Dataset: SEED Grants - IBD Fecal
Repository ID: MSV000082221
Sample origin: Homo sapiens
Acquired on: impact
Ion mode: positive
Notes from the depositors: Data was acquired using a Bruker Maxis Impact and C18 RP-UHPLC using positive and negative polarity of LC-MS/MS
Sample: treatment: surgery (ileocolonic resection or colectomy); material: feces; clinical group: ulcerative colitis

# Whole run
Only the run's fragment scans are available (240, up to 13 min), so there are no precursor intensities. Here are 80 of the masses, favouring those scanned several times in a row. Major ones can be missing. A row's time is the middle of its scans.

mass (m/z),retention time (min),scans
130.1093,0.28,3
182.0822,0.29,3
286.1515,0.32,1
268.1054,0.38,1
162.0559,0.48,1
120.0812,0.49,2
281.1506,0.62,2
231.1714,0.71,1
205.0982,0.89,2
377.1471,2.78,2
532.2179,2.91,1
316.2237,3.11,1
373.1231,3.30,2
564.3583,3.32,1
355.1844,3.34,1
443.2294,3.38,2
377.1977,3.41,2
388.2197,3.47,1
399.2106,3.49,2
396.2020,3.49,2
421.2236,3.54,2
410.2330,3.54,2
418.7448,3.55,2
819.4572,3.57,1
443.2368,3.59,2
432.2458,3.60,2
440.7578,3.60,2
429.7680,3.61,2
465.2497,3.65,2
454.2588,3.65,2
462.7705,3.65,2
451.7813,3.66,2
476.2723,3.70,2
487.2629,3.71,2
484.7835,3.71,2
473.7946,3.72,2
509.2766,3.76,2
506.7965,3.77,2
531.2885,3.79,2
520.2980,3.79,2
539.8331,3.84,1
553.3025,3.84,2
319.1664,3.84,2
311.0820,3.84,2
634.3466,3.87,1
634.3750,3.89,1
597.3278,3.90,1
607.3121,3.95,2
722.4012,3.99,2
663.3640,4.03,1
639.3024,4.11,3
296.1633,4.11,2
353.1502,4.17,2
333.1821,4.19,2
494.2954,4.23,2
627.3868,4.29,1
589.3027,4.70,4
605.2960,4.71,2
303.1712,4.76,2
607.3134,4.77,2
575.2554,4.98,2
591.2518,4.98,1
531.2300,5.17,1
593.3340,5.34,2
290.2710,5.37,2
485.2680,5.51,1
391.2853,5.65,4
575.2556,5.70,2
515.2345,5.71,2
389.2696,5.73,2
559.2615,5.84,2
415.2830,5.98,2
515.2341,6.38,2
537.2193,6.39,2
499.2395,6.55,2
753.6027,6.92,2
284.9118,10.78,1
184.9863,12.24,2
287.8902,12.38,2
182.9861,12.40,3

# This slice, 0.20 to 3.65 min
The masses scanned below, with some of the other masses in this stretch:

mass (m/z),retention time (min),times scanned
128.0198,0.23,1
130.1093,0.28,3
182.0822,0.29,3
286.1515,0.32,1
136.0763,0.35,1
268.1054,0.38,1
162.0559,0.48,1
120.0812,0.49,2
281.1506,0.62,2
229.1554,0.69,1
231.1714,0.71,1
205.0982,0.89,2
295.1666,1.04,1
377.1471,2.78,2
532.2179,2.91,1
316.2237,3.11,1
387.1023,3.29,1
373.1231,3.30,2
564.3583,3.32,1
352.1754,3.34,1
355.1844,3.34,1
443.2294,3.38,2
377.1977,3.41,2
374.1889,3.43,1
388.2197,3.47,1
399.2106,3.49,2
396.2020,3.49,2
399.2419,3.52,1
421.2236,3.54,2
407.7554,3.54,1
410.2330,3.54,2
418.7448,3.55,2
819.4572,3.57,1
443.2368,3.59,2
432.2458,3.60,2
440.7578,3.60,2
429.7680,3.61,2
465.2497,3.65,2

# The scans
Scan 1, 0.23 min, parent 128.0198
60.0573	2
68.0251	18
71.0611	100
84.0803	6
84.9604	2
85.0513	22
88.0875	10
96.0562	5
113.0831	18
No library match. Formula: undetermined.

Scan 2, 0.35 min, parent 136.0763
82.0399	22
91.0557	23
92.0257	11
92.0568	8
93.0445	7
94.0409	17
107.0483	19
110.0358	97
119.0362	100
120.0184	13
The ion is C8H10NO+. May be an in-source fragment.

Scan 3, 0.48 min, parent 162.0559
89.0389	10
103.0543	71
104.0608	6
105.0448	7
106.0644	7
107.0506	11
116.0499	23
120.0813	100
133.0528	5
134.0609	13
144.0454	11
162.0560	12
Ion C9H8NO2+, likely [M+H]+ of C9H7NO2; structure open.
Ranked candidates for C9H7NO2 [M+H]+:
  2,8-Quinolinediol, O=c1ccc2cccc(O)c2[nH]1: 0.07
  Jineol, Oc1cnc2c(O)cccc2c1: 0.07
  not listed: 0.86
Annotated peaks:
  89.0389 C7H5+ (C2H3NO2 lost)
  103.0543 C8H7+ (CHNO2 lost)
  106.0644 C7H8N+ (C2O2 lost)
  107.0506 C7H7O+ (C2HNO lost)
  116.0499 C8H6N+ (CH2O2 lost)
  134.0609 C8H8NO+ (CO lost)
  144.0454 C9H6NO+ (H2O lost)
  162.0560 C9H8NO2+ precursor

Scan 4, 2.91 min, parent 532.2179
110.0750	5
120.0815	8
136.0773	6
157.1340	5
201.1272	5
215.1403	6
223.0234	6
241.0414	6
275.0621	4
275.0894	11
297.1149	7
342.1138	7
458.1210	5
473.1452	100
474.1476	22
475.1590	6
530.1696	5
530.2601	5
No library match. Formula: undetermined. Precursor loses C3H9N to 473.1452. Low-mass fragments fit 136.0773 C8H10NO+, 120.0815 C8H10N+.

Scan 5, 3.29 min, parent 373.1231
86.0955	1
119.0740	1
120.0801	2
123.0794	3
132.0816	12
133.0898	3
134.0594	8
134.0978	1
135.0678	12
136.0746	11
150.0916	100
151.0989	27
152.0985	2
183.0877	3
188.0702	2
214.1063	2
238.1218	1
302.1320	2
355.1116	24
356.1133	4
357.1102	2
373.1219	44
[M+H]+ of C19H20N2O4S, probably Hydroxypioglitazone, CC(O)c1ccc(CCOc2ccc(CC3SC(=O)NC3=O)cc2)nc1. Class: Phenol ethers.
Ranked candidates for C19H20N2O4S [M+H]+:
  Hydroxypioglitazone, CC(O)c1ccc(CCOc2ccc(CC3SC(=O)NC3=O)cc2)nc1: 0.81
  CCc1ccc(C(O)COc2ccc(CC3SC(=O)NC3=O)cc2)nc1: 0.06
  not listed: 0.13
Annotated peaks:
  132.0816 C9H10N+
  134.0594 C8H8NO+
  135.0678 C8H9NO+•
  150.0916 C9H12NO+ from *CCc1ccc(C(C)O)cn1
  151.0989 C9H13NO+•
  355.1116 C19H19N2O3S+ (H2O lost)
  373.1219 C19H21N2O4S+ precursor

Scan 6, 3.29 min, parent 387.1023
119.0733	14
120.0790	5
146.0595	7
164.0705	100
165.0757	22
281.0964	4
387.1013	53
Tentatively O=C(O)Cc1ccc(CCOc2ccc(CC3SC(=O)NC3=O)cc2)nc1 (C19H18N2O5S, [M+H]+). Class: Phenol ethers.
Ranked candidates for C19H18N2O5S [M+H]+:
  O=C(O)Cc1ccc(CCOc2ccc(CC3SC(=O)NC3=O)cc2)nc1: 0.65
  not listed: 0.35
Annotated peaks:
  119.0733 C8H9N+•
  146.0595 C9H8NO+
  164.0705 C9H10NO2+
  387.1013 C19H19N2O5S+ precursor

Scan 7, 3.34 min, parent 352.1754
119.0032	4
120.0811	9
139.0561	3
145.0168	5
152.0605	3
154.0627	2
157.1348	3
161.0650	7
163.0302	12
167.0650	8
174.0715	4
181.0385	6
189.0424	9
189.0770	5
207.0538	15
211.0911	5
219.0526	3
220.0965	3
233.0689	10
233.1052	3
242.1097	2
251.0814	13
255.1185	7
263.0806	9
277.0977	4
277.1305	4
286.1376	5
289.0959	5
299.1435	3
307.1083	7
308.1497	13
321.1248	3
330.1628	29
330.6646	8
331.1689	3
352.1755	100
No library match. Formula: undetermined. Low-mass fragments fit 157.1348 C8H17N2O+, 120.0811 C8H10N+. Often a marker: 120.0811 (phenylalanine immonium); isomers are possible.

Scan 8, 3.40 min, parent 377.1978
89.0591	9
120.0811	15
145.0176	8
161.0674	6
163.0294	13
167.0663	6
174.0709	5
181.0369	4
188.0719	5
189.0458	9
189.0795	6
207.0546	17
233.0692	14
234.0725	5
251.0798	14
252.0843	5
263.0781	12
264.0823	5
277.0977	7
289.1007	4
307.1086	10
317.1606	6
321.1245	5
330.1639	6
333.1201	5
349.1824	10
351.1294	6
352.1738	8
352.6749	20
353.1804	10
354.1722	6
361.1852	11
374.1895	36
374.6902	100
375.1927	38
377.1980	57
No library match. Formula: undetermined. Low-mass fragments fit 120.0811 C8H10N+, 89.0591 C4H9O2+. Often a marker: 120.0811 (phenylalanine immonium); isomers are possible.

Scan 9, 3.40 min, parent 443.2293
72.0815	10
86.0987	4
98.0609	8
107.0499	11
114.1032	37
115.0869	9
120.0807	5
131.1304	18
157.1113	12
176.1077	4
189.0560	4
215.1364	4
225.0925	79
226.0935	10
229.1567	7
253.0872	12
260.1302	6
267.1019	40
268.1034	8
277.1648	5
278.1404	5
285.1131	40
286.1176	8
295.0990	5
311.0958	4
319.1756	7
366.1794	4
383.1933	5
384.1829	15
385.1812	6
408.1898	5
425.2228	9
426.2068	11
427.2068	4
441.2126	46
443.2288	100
Ion C23H31N4O5+, likely [M+H]+ of C23H30N4O5; structure open.
Annotated peaks:
  72.0815 C4H10N+
  98.0609 C5H8NO+
  107.0499 C7H7O+
  114.1032 C5H12N3+
  115.0869 C5H11N2O+
  120.0807 C8H10N+
  131.1304 C5H15N4+
  176.1077 C11H14NO+
  189.0560 C11H9O3+
  225.0925 C15H13O2+
  229.1567 C11H21N2O3+
  253.0872 C16H13O3+
  260.1302 C15H18NO3+
  267.1019 C17H15O3+
  278.1404 C15H20NO4+
  285.1131 C17H17O4+
  295.0990 C18H15O4+
  319.1756 C16H23N4O3+
  384.1829 C22H26NO5+ (CH5N3 lost)
  425.2228 C23H29N4O4+ (H2O lost)
  426.2068 C23H28N3O5+ (NH3 lost)
  443.2288 C23H31N4O5+ precursor

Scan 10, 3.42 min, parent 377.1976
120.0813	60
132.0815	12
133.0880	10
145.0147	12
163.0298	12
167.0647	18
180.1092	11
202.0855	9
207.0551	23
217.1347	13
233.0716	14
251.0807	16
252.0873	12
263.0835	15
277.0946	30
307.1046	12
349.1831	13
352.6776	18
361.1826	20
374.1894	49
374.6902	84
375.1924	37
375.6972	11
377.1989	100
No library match. Formula: undetermined. Low-mass fragments fit 145.0147 C5H5O5+, 132.0815 C9H10N+, 120.0813 C8H10N+. Often a marker: 120.0813 (phenylalanine immonium); isomers are possible.

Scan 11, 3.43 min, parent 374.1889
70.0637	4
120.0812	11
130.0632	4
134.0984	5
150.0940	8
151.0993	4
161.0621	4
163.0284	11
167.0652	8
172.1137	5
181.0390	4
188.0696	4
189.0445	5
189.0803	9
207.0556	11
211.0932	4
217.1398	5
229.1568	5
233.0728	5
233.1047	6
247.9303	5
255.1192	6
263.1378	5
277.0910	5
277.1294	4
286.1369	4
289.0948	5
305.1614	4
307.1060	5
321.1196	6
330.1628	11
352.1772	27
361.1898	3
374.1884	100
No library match. Formula: undetermined. Low-mass fragments fit 172.1137 C12H14N+, 120.0812 C8H10N+. Often a marker: 120.0812 (phenylalanine immonium); isomers are possible.

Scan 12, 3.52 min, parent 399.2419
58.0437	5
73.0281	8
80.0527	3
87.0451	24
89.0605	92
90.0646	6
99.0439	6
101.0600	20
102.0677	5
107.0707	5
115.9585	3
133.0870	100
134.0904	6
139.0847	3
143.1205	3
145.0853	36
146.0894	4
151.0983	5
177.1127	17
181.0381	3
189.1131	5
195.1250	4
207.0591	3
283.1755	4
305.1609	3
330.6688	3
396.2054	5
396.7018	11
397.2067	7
Tentative composition C18H39O7S+. The call may need more than this one scan.
Ranked candidates for C18H38O7S [M+H]+:
  2-[2-(2-dodecoxyethoxy)ethoxy]ethyl hydrogen sulfate, CCCCCCCCCCCCOCCOCCOCCOS(=O)(=O)O: 0.39
  not listed: 0.61
Annotated peaks:
  73.0281 C3H5O2+
  87.0451 C4H7O2+
  89.0605 C4H9O2+
  99.0439 C5H7O2+
  101.0600 C5H9O2+
  107.0707 C4H11O3+
  133.0870 C6H13O3+
  145.0853 C7H13O3+
  151.0983 C6H15O4+
  177.1127 C8H17O4+
  189.1131 C9H17O4+

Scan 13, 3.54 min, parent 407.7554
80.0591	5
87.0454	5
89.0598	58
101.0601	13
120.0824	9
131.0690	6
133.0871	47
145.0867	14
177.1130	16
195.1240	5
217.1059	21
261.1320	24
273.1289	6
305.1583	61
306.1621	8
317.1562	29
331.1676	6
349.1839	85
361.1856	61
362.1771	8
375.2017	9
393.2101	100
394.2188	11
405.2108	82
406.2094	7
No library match. Formula: undetermined. Low-mass fragments fit 133.0871 C6H13O3+, 120.0824 C8H10N+, 89.0598 C4H9O2+, 87.0454 C4H7O2+. Often a marker: 133.0871 (polyethylene glycol unit), 89.0598 (polyethylene glycol unit); isomers are possible.

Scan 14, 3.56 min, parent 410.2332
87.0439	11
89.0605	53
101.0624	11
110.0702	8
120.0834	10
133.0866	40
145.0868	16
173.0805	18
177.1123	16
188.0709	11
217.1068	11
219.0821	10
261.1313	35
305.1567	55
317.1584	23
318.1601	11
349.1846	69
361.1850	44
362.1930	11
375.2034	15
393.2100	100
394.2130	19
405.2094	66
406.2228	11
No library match. Formula: undetermined. Low-mass fragments fit 89.0605 C4H9O2+, 87.0439 C4H7O2+. Often a marker: 89.0605 (polyethylene glycol unit); isomers are possible.

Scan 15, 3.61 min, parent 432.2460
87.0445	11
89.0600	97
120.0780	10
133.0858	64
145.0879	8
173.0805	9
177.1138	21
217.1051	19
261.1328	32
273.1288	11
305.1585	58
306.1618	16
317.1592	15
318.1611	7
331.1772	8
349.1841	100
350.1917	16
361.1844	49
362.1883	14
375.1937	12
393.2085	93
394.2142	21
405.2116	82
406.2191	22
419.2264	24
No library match. Formula: undetermined. Low-mass fragments fit 89.0600 C4H9O2+, 87.0445 C4H7O2+. Often a marker: 89.0600 (polyethylene glycol unit); isomers are possible.

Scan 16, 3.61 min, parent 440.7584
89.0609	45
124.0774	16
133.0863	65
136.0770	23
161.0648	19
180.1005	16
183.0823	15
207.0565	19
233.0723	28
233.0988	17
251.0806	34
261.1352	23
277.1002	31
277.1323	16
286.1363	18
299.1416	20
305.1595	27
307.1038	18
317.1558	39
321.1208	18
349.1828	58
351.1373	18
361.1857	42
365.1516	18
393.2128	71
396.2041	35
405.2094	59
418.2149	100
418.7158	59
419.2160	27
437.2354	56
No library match. Formula: undetermined. Low-mass fragments fit 136.0770 C8H10NO+, 124.0774 C7H10NO+, 89.0609 C4H9O2+. Often a marker: 136.0770 (tyrosine immonium), 89.0609 (polyethylene glycol unit); isomers are possible.

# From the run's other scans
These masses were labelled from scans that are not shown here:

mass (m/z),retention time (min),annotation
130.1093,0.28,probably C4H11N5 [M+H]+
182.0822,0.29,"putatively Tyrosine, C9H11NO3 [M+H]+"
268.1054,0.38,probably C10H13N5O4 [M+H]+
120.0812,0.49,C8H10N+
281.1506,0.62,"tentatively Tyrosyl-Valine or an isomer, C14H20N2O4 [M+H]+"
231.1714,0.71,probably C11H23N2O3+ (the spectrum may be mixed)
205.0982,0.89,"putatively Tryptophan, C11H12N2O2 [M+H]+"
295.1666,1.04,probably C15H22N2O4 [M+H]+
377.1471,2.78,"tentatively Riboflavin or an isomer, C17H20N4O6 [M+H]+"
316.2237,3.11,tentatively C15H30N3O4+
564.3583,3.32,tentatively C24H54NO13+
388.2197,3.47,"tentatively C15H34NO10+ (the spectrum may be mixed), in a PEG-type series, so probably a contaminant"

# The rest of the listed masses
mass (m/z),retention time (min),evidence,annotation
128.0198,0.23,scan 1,no label
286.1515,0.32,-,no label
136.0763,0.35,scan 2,probably C8H10NO+
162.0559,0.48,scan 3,probably C9H7NO2 [M+H]+
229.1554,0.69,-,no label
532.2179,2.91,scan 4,no label
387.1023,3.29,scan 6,"tentatively O=C(O)Cc1ccc(CCOc2ccc(CC3SC(=O)NC3=O)cc2)nc1, C19H18N2O5S [M+H]+"
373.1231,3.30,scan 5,"likely Hydroxypioglitazone, C19H20N2O4S [M+H]+"
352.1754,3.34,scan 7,no label
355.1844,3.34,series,"likely an ethoxylated polymer, in a series 44.026 Da apart in neutral mass"
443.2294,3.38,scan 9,probably C23H30N4O5 [M+H]+
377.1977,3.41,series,"likely an ethoxylated polymer, in a series 44.026 Da apart in neutral mass"
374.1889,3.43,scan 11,no label
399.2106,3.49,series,"likely an ethoxylated polymer, in a series 44.026 Da apart in neutral mass"
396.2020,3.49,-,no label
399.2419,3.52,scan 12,tentatively C18H39O7S+
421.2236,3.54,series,"likely an ethoxylated polymer, in a series 44.026 Da apart in neutral mass"
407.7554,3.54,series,"likely an ethoxylated polymer, in a series 44.026 Da apart in neutral mass"
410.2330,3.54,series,"likely an ethoxylated polymer, in a series 44.026 Da apart in neutral mass"
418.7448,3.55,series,"likely an ethoxylated polymer, in a series 44.026 Da apart in neutral mass"
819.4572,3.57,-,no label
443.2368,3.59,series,"likely an ethoxylated polymer, in a series 44.026 Da apart in neutral mass"
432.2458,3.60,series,"likely an ethoxylated polymer, in a series 44.026 Da apart in neutral mass"
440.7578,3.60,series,"likely an ethoxylated polymer, in a series 44.026 Da apart in neutral mass"
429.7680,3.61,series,"likely an ethoxylated polymer, in a series 44.026 Da apart in neutral mass"
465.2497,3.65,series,"likely an ethoxylated polymer, in a series 44.026 Da apart in neutral mass"